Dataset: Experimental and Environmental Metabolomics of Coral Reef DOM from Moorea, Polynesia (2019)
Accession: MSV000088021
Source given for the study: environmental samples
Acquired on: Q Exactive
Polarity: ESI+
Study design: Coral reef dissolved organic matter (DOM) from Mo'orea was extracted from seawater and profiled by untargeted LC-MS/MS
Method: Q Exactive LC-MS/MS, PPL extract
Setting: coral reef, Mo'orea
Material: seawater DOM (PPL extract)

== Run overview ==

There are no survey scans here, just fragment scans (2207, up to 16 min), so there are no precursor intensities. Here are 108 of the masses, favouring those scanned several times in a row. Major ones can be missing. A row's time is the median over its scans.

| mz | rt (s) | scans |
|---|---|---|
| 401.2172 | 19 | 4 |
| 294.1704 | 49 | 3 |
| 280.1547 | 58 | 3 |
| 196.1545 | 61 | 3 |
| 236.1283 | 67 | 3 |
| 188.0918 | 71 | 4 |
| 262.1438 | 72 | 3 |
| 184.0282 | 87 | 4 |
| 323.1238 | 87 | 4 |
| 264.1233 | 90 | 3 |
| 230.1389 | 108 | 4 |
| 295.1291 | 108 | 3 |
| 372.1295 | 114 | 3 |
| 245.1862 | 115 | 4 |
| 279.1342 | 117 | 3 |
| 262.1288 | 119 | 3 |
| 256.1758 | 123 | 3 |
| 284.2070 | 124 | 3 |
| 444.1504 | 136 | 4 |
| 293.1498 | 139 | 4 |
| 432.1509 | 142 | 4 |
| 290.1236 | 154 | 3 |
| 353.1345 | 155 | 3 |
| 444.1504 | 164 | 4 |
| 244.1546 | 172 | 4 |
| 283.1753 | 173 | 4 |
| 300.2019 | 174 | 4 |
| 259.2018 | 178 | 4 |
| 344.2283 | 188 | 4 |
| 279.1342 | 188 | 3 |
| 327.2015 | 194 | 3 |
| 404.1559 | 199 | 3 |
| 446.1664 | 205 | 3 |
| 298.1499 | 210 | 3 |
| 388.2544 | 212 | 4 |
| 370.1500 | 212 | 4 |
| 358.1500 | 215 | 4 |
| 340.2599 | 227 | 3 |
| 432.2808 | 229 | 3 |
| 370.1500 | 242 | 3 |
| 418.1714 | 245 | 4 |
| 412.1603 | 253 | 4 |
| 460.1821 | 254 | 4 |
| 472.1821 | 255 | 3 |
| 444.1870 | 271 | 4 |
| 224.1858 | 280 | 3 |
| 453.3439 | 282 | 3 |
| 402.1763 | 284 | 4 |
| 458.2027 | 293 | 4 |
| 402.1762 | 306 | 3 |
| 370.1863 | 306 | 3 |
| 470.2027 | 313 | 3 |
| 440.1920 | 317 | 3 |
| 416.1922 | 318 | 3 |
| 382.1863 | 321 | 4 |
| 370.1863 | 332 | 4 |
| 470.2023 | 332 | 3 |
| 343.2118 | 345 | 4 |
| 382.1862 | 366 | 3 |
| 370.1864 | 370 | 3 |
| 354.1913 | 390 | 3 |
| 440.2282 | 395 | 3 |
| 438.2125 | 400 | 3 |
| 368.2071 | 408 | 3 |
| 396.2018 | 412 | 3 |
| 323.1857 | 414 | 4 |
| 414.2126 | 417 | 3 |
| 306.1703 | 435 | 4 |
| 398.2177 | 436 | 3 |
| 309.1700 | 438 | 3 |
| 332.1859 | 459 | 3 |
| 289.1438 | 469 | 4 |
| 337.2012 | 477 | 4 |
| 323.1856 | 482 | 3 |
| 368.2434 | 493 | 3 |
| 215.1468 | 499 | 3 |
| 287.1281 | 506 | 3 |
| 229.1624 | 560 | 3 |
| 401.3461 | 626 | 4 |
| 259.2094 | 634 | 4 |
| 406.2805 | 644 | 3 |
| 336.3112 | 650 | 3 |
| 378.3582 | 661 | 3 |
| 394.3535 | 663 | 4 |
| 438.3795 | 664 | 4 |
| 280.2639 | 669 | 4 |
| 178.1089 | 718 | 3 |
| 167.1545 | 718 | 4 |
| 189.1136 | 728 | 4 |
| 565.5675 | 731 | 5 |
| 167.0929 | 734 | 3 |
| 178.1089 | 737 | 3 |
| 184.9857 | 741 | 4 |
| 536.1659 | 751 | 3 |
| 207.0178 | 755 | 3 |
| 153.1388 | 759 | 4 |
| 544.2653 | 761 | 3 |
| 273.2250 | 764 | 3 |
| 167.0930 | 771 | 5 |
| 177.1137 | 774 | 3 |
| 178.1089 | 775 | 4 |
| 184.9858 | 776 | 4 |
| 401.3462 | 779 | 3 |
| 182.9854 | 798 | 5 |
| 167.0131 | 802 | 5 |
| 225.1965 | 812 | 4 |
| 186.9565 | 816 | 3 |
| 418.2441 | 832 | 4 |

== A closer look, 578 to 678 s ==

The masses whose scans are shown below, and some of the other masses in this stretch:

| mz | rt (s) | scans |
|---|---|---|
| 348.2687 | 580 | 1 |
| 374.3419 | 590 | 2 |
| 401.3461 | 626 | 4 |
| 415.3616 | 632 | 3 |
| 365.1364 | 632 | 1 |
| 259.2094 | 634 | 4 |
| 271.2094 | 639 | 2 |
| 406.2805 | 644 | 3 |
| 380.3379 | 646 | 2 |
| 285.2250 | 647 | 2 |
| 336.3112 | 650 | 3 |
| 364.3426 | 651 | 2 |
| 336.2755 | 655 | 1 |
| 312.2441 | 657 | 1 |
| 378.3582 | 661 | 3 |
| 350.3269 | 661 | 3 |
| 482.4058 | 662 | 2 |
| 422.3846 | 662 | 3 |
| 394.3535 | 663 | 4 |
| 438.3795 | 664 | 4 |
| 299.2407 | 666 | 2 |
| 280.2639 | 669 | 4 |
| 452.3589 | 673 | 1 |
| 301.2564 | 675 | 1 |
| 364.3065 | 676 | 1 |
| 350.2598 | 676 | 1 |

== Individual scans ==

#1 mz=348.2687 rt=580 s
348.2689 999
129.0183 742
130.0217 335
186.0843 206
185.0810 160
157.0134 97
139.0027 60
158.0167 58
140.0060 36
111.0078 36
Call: Fragments with one fitting formula: 129.0183 C5H5O4+. No formula scored well. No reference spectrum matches.

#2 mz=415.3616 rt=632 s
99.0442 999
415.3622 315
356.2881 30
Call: Probably CAR 17:0, C24H48NO4, as [M]+. What was isolated is the M+1 isotope of that ion. Estimated probability 0.75.

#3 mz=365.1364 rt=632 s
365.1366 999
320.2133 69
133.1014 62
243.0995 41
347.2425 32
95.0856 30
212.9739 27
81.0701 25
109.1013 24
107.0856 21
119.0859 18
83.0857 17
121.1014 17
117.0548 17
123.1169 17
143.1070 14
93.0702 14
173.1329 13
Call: Peaks explained: 243.0995 C13H16NaO3+, 133.1014 C10H13+, 109.1013 C8H13+, 107.0856 C8H11+, 95.0856 C7H11+, 81.0701 C6H9+. Likely formula C20H22O5 ([M+Na]+, ion C20H22NaO5+). Estimated probability 0.91.

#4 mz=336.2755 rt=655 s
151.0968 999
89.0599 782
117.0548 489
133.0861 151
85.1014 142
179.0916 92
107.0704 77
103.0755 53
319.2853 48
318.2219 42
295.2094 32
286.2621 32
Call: Tentative formulas, best first: C17H38NO5+, score 0.70. Assuming C17H38NO5+: fragment formulas: 151.0968 C6H15O4+, 117.0548 C5H9O3+. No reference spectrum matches.

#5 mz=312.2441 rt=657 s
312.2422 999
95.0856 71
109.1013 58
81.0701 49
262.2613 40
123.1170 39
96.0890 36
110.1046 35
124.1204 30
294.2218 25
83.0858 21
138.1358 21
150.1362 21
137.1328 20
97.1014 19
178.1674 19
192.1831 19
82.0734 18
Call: Fragments with one fitting formula: 123.1170 C9H15+, 109.1013 C8H13+, 95.0856 C7H11+, 83.0858 C6H11+, 81.0701 C6H9+. Tentative formulas, best first: C20H30N3+, score 0.11. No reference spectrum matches.

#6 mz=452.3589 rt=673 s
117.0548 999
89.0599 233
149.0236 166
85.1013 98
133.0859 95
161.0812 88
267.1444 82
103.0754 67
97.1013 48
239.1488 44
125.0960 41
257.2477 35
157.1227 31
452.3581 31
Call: Assigned ions: 133.0859 C6H13O3+, 117.0548 C5H9O3+, 89.0599 C4H9O2+, 85.1013 C6H13+. Tentatively CCCCCCCCCCCCOCCOCCOCCOCCOCC(=O)OC or a related isomer (C23H46O7, [M+NH4]+). Estimated probability 0.60.

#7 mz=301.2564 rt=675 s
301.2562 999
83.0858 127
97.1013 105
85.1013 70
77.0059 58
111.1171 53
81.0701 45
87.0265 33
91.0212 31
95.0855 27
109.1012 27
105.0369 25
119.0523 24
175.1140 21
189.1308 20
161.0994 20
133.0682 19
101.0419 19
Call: Assigned product ions: 97.1013 C7H13+, 83.0858 C6H11+. Likely formula C18H36OS ([M+H]+, ion C18H37OS+). Estimated probability 0.76.

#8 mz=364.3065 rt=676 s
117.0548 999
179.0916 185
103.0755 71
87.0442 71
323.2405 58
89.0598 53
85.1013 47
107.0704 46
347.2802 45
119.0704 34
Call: Assigned product ions: 179.0916 C7H15O5+, 117.0548 C5H9O3+, 103.0755 C5H11O2+. Tentatively methyl 2-[2-(2-dodecoxyethoxy)ethoxy]acetate, CCCCCCCCCCCCOCCOCCOCC(=O)OC or a related isomer (C19H38O5, [M+NH4]+). Estimated probability 0.55.

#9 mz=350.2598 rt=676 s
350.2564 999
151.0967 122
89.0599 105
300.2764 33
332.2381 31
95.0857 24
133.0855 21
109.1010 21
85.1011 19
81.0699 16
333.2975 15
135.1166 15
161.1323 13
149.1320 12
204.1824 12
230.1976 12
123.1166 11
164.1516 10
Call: Fragments with one fitting formula: 109.1010 C8H13+, 95.0857 C7H11+, 89.0599 C4H9O2+, 85.1011 C6H13+, 81.0699 C6H9+. No formula scored well. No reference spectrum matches.

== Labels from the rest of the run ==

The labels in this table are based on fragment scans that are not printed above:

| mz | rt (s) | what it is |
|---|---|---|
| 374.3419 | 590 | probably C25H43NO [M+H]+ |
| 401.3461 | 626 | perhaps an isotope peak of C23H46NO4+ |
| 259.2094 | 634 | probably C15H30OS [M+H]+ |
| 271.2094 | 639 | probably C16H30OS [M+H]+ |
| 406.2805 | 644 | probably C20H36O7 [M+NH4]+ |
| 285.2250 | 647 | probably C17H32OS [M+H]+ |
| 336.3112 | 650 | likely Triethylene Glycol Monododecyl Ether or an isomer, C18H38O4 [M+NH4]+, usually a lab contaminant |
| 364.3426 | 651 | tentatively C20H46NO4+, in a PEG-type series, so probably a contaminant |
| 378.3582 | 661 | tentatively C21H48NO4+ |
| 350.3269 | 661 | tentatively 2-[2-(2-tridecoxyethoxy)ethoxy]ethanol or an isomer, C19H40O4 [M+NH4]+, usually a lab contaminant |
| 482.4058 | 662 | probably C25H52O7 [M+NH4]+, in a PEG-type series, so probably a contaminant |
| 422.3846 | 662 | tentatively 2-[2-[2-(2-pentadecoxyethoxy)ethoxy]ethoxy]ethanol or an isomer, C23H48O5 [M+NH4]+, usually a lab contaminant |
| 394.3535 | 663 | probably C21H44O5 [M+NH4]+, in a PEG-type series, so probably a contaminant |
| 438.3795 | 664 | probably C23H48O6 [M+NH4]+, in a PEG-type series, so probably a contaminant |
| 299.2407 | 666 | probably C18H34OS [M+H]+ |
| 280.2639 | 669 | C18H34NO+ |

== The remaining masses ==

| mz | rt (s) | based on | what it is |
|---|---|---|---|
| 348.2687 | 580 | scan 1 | unassigned |
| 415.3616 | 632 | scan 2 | perhaps an isotope peak of C24H48NO4+ |
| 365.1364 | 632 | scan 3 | probably C20H22O5 [M+Na]+ |
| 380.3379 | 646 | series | likely an ethoxylated polymer, in a series with steps of C2H4O |
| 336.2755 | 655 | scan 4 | unassigned |
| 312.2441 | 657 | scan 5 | unassigned |
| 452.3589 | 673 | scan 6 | tentatively CCCCCCCCCCCCOCCOCCOCCOCCOCC(=O)OC or an isomer, C23H46O7 [M+NH4]+, usually a lab contaminant |
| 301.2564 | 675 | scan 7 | probably C18H36OS [M+H]+ |
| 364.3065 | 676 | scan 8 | tentatively methyl 2-[2-(2-dodecoxyethoxy)ethoxy]acetate or an isomer, C19H38O5 [M+NH4]+, usually a lab contaminant |
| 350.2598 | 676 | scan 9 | unassigned |